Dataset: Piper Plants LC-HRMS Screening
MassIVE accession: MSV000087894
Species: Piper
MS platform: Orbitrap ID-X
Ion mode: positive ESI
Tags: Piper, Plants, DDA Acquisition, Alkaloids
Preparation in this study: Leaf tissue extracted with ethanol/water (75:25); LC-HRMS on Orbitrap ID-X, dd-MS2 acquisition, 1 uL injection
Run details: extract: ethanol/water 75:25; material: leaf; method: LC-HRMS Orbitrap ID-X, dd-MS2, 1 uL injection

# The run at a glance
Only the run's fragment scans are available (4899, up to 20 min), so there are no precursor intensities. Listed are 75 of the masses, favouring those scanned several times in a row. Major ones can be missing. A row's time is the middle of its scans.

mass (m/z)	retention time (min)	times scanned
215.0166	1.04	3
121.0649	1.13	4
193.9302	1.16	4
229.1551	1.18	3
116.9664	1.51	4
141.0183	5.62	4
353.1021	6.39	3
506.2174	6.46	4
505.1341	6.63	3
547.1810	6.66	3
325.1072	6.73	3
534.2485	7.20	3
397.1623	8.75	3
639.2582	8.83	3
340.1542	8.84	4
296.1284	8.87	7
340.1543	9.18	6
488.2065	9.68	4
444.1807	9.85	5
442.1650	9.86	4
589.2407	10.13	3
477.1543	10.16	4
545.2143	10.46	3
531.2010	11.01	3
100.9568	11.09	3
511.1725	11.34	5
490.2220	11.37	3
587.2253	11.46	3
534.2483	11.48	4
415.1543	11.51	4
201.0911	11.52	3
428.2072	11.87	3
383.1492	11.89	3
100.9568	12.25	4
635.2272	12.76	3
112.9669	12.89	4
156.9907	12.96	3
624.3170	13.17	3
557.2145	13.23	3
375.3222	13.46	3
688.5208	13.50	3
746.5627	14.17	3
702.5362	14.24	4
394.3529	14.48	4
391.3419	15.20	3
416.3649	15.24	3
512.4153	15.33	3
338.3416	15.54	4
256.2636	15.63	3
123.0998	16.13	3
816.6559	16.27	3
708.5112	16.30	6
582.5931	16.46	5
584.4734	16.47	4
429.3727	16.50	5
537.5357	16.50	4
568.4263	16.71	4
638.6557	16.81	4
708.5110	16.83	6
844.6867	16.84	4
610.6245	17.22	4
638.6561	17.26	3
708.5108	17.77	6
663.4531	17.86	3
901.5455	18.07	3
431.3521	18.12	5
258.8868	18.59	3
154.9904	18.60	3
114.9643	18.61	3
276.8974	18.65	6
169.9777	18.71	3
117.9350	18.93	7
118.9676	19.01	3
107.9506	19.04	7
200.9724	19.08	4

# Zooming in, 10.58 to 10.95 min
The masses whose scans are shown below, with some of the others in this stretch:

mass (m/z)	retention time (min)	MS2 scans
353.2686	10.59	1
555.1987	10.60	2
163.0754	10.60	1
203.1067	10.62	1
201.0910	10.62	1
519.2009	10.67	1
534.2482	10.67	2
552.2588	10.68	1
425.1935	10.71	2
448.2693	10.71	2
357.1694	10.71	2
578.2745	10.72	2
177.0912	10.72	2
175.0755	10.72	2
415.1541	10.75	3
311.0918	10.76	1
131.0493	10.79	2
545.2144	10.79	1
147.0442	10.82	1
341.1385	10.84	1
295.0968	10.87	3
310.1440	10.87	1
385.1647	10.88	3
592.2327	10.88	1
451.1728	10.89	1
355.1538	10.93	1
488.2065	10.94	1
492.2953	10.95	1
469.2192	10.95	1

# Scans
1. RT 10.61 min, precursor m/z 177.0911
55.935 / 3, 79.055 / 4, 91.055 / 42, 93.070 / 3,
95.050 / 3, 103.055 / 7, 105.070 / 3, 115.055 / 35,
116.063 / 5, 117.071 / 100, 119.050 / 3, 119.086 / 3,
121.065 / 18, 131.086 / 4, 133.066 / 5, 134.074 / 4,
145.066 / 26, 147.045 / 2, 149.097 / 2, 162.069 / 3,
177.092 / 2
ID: Composition C11H13O2+; not identified further. Possibly formed in the source. (p = 0.96).
Annotated peaks:
  m/z 91.055 C7H7+
  m/z 103.055 C8H7+
  m/z 115.055 C9H7+
  m/z 117.071 C9H9+
  m/z 121.065 C8H9O+
  m/z 133.066 C9H9O+
  m/z 177.092 precursor

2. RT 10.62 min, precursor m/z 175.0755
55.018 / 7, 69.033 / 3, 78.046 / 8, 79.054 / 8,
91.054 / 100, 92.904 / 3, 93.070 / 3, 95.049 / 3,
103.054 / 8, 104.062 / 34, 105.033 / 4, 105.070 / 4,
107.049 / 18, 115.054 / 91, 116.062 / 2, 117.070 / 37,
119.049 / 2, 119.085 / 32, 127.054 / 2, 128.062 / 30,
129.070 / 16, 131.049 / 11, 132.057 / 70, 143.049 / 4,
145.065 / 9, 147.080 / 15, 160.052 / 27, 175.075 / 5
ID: Composition C11H11O2+; not identified further. (p = 1.00).
Annotated peaks:
  m/z 55.018 C3H3O+
  m/z 79.054 C6H7+
  m/z 91.054 C7H7+
  m/z 103.054 C8H7+
  m/z 104.062 C8H8+•
  m/z 107.049 C7H7O+
  m/z 115.054 C9H7+
  m/z 117.070 C9H9+
  m/z 119.085 C9H11+
  m/z 128.062 C10H8+•
  m/z 129.070 C10H9+
  m/z 131.049 C9H7O+
  m/z 132.057 C9H8O+•
  m/z 145.065 C10H9O+
  m/z 147.080 C10H11O+
  m/z 160.052 C10H8O2+•
  m/z 175.075 precursor

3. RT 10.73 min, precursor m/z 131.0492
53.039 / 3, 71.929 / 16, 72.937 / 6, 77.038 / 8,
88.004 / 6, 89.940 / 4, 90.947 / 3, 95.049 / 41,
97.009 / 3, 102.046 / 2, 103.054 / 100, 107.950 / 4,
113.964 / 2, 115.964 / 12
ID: Composition C9H7O+; not identified further. (p = 1.00).
Annotated peaks:
  m/z 77.038 C6H5+
  m/z 103.054 C8H7+

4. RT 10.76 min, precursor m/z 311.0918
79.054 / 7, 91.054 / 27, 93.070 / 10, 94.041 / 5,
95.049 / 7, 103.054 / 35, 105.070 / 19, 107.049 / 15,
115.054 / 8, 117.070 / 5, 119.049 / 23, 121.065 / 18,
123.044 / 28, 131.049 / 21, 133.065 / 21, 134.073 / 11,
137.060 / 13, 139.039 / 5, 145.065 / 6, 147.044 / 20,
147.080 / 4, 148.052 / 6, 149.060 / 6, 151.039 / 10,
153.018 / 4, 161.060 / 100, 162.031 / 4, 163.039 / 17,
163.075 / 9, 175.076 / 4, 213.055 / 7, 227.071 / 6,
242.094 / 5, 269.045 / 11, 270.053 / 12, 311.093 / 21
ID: Composition C18H15O5+; not identified further. (p = 0.98).
Annotated peaks:
  m/z 79.054 C6H7+
  m/z 91.054 C7H7+
  m/z 93.070 C7H9+
  m/z 95.049 C6H7O+
  m/z 103.054 C8H7+
  m/z 105.070 C8H9+
  m/z 107.049 C7H7O+
  m/z 115.054 C9H7+
  m/z 117.070 C9H9+
  m/z 119.049 C8H7O+
  m/z 121.065 C8H9O+
  m/z 123.044 C7H7O2+
  m/z 131.049 C9H7O+
  m/z 133.065 C9H9O+
  m/z 134.073 C9H10O+•
  m/z 137.060 C8H9O2+
  m/z 139.039 C7H7O3+
  m/z 145.065 C10H9O+
  m/z 147.044 C9H7O2+
  m/z 147.080 C10H11O+
  m/z 149.060 C9H9O2+
  m/z 151.039 C8H7O3+
  m/z 153.018 C7H5O4+
  m/z 161.060 C10H9O2+
  m/z 163.039 C9H7O3+
  m/z 163.075 C10H11O2+
  m/z 175.076 C11H11O2+
  m/z 213.055 C13H9O3+
  m/z 269.045 C15H9O5+
  m/z 311.093 precursor

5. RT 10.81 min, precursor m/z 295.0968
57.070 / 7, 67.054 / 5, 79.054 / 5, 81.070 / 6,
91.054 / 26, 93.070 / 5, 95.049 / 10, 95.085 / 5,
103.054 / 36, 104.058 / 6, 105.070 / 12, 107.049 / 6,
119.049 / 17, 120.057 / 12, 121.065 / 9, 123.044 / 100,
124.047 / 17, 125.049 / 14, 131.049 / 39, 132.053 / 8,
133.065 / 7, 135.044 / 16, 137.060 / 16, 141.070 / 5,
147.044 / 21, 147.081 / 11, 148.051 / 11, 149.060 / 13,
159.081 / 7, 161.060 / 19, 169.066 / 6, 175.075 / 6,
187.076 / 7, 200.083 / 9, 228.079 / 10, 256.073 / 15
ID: Composition C18H15O4+; not identified further. (p = 0.96).
Annotated peaks:
  m/z 67.054 C5H7+
  m/z 79.054 C6H7+
  m/z 81.070 C6H9+
  m/z 91.054 C7H7+
  m/z 93.070 C7H9+
  m/z 95.049 C6H7O+
  m/z 103.054 C8H7+
  m/z 105.070 C8H9+
  m/z 107.049 C7H7O+
  m/z 119.049 C8H7O+
  m/z 120.057 C8H8O+•
  m/z 121.065 C8H9O+
  m/z 123.044 C7H7O2+
  m/z 131.049 C9H7O+
  m/z 133.065 C9H9O+
  m/z 135.044 C8H7O2+
  m/z 137.060 C8H9O2+
  m/z 141.070 C11H9+
  m/z 147.044 C9H7O2+
  m/z 147.081 C10H11O+
  m/z 148.051 C9H8O2+•
  m/z 149.060 C9H9O2+
  m/z 159.081 C11H11O+
  m/z 161.060 C10H9O2+
  m/z 175.075 C11H11O2+
  m/z 187.076 C12H11O2+
  m/z 256.073 C15H12O4+•

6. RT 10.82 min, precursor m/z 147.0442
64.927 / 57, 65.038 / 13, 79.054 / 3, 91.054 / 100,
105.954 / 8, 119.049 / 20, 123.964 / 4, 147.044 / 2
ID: Composition C9H7O2+; not identified further. (p = 1.00).
Annotated peaks:
  m/z 65.038 C5H5+
  m/z 91.054 C7H7+
  m/z 119.049 C8H7O+
  m/z 147.044 precursor

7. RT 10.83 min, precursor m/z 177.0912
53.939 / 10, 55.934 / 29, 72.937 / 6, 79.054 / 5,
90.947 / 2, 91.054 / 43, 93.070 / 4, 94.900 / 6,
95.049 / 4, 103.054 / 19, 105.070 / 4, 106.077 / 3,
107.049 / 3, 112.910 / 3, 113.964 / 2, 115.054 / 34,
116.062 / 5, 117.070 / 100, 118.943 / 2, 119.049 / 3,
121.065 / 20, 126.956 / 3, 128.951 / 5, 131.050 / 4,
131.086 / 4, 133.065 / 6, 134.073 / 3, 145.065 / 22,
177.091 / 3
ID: Composition C11H13O2+; not identified further. (p = 1.00).
Annotated peaks:
  m/z 79.054 C6H7+
  m/z 91.054 C7H7+
  m/z 93.070 C7H9+
  m/z 103.054 C8H7+
  m/z 105.070 C8H9+
  m/z 115.054 C9H7+
  m/z 117.070 C9H9+
  m/z 121.065 C8H9O+
  m/z 133.065 C9H9O+
  m/z 145.065 C10H9O+
  m/z 177.091 precursor

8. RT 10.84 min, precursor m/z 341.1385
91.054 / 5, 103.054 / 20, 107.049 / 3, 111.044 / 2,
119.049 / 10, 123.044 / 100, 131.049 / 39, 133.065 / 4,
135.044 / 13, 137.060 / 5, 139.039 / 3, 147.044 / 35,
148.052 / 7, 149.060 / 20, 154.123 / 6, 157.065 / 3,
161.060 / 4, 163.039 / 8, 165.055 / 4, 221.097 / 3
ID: Composition C20H21O5+; not identified further. (p = 1.00).
Annotated peaks:
  m/z 91.054 C7H7+
  m/z 103.054 C8H7+
  m/z 119.049 C8H7O+
  m/z 123.044 C7H7O2+
  m/z 131.049 C9H7O+
  m/z 135.044 C8H7O2+
  m/z 137.060 C8H9O2+
  m/z 147.044 C9H7O2+
  m/z 149.060 C9H9O2+
  m/z 161.060 C10H9O2+
  m/z 163.039 C9H7O3+
  m/z 165.055 C9H9O3+

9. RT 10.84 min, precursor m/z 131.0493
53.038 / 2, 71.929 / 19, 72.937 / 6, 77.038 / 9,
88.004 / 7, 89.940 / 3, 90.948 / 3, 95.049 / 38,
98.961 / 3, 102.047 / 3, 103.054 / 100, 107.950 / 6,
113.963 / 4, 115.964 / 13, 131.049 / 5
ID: Composition C9H7O+; not identified further. (p = 1.00).
Annotated peaks:
  m/z 77.038 C6H5+
  m/z 103.054 C8H7+
  m/z 131.049 precursor

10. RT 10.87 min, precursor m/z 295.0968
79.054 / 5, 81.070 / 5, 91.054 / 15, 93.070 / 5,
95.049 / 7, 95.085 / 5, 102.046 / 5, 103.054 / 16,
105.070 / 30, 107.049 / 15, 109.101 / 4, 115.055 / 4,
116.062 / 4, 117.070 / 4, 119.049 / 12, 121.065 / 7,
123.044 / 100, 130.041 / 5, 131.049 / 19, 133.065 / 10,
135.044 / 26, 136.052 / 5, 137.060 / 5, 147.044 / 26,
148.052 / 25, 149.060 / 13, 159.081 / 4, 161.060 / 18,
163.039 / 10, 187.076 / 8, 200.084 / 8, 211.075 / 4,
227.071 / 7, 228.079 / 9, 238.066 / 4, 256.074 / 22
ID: Composition C18H15O4+; not identified further. (p = 0.91).
Possible structures for C18H14O4 [M+H]+ (probability):
  C#CCOc1ccc2c(c1)OCC1c3ccc(O)cc3OC21 (in silico) 0.08
  C#CCOc1ccc2c(c1)OC1c3ccc(O)cc3OCC21 (in silico) 0.06
  not listed 0.86
Annotated peaks:
  m/z 79.054 C6H7+
  m/z 81.070 C6H9+
  m/z 91.054 C7H7+
  m/z 93.070 C7H9+
  m/z 95.049 C6H7O+
  m/z 103.054 C8H7+
  m/z 105.070 C8H9+
  m/z 107.049 C7H7O+
  m/z 119.049 C8H7O+
  m/z 121.065 C8H9O+
  m/z 123.044 C7H7O2+
  m/z 131.049 C9H7O+
  m/z 133.065 C9H9O+
  m/z 135.044 C8H7O2+
  m/z 137.060 C8H9O2+
  m/z 147.044 C9H7O2+
  m/z 148.052 C9H8O2+•
  m/z 149.060 C9H9O2+
  m/z 159.081 C11H11O+
  m/z 161.060 C10H9O2+
  m/z 163.039 C9H7O3+
  m/z 187.076 C12H11O2+
  m/z 227.071 C14H11O3+

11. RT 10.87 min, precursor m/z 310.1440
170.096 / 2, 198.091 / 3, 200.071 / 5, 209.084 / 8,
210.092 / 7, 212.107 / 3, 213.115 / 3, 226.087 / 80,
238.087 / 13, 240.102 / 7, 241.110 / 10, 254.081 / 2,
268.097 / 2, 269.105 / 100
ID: Composition C19H20NO3+; not identified further. (p = 1.00).
Annotated peaks:
  m/z 200.071 C12H10NO2+
  m/z 210.092 C14H12NO+
  m/z 226.087 C14H12NO2+
  m/z 238.087 C15H12NO2+
  m/z 240.102 C15H14NO2+
  m/z 241.110 C15H15NO2+•
  m/z 269.105 C16H15NO3+•

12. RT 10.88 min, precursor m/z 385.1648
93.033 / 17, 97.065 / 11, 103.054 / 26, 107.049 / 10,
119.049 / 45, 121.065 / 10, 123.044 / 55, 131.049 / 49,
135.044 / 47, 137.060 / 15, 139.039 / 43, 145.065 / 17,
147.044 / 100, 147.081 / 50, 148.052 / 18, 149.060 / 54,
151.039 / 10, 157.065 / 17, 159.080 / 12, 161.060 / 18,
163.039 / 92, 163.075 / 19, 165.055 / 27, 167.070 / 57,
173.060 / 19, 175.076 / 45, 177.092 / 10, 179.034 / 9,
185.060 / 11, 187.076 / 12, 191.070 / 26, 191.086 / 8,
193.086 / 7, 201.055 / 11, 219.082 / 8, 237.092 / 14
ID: Composition C22H25O6+; not identified further. (p = 0.95).
Annotated peaks:
  m/z 93.033 C6H5O+
  m/z 97.065 C6H9O+
  m/z 103.054 C8H7+
  m/z 107.049 C7H7O+
  m/z 119.049 C8H7O+
  m/z 121.065 C8H9O+
  m/z 123.044 C7H7O2+
  m/z 131.049 C9H7O+
  m/z 135.044 C8H7O2+
  m/z 137.060 C8H9O2+
  m/z 139.039 C7H7O3+
  m/z 145.065 C10H9O+
  m/z 147.044 C9H7O2+
  m/z 147.081 C10H11O+
  m/z 148.052 C9H8O2+•
  m/z 149.060 C9H9O2+
  m/z 151.039 C8H7O3+
  m/z 157.065 C11H9O+
  m/z 159.080 C11H11O+
  m/z 161.060 C10H9O2+
  m/z 163.039 C9H7O3+
  m/z 163.075 C10H11O2+
  m/z 165.055 C9H9O3+
  m/z 167.070 C9H11O3+
  m/z 173.060 C11H9O2+
  m/z 175.076 C11H11O2+
  m/z 177.092 C11H13O2+
  m/z 179.034 C9H7O4+
  m/z 185.060 C12H9O2+
  m/z 187.076 C12H11O2+
  m/z 191.070 C11H11O3+
  m/z 191.086 C15H11+
  m/z 193.086 C11H13O3+
  m/z 201.055 C12H9O3+

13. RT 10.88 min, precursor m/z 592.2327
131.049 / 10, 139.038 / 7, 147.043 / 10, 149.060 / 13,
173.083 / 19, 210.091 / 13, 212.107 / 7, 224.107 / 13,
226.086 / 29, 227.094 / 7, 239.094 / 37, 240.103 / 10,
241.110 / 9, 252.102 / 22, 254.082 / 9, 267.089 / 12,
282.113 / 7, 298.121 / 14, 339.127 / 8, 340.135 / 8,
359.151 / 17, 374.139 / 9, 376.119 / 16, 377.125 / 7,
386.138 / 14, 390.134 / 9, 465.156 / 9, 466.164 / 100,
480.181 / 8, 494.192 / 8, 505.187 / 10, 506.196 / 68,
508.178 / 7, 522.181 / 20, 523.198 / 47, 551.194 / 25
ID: Formula candidates: C36H34NO7+ 0.43.

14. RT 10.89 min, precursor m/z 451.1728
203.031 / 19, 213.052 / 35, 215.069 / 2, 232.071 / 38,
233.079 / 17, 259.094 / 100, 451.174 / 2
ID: Unassigned.

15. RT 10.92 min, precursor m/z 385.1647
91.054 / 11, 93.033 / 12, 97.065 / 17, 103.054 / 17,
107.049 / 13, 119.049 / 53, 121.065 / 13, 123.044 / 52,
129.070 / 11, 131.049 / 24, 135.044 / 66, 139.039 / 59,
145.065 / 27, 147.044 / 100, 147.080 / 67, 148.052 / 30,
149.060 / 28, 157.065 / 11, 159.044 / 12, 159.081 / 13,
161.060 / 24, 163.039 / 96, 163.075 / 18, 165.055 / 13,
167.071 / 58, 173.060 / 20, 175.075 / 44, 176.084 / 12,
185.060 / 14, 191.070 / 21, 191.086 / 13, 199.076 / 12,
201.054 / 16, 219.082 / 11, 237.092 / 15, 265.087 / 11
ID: Composition C22H25O6+; not identified further. (p = 0.95).
Annotated peaks:
  m/z 91.054 C7H7+
  m/z 93.033 C6H5O+
  m/z 97.065 C6H9O+
  m/z 103.054 C8H7+
  m/z 107.049 C7H7O+
  m/z 119.049 C8H7O+
  m/z 121.065 C8H9O+
  m/z 123.044 C7H7O2+
  m/z 129.070 C10H9+
  m/z 131.049 C9H7O+
  m/z 135.044 C8H7O2+
  m/z 139.039 C7H7O3+
  m/z 145.065 C10H9O+
  m/z 147.044 C9H7O2+
  m/z 147.080 C10H11O+
  m/z 148.052 C9H8O2+•
  m/z 149.060 C9H9O2+
  m/z 157.065 C11H9O+
  m/z 159.044 C10H7O2+
  m/z 159.081 C11H11O+
  m/z 161.060 C10H9O2+
  m/z 163.039 C9H7O3+
  m/z 163.075 C10H11O2+
  m/z 165.055 C9H9O3+
  m/z 167.071 C9H11O3+
  m/z 173.060 C11H9O2+
  m/z 175.075 C11H11O2+
  m/z 176.084 C11H12O2+•
  m/z 185.060 C12H9O2+
  m/z 191.070 C11H11O3+
  m/z 191.086 C15H11+
  m/z 199.076 C13H11O2+
  m/z 201.054 C12H9O3+

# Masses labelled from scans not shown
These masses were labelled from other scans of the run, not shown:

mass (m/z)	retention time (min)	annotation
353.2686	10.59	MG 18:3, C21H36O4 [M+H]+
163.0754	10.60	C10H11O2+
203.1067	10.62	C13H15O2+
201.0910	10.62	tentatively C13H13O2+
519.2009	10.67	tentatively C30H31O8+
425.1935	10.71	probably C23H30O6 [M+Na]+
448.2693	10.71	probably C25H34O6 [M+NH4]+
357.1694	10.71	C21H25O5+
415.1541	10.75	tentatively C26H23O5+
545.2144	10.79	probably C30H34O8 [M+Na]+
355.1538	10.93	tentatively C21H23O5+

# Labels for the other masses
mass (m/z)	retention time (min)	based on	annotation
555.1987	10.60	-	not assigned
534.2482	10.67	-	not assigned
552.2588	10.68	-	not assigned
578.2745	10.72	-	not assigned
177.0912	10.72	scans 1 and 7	probably C11H13O2+
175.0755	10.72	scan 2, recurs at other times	C11H11O2+ (perhaps background, or a peak's tail)
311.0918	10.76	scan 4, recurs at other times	C18H15O5+ (perhaps background, or a peak's tail)
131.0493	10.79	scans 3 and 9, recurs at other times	C9H7O+ (perhaps background, or a peak's tail)
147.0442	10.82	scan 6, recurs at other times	C9H7O2+ (perhaps background, or a peak's tail)
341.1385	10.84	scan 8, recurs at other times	C20H21O5+ (perhaps background, or a peak's tail)
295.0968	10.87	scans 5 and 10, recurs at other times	C18H15O4+ (perhaps background, or a peak's tail)
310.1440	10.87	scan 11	C19H20NO3+
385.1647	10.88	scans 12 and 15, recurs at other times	C22H25O6+ (perhaps background, or a peak's tail)
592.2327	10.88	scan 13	not assigned
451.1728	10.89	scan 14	not assigned
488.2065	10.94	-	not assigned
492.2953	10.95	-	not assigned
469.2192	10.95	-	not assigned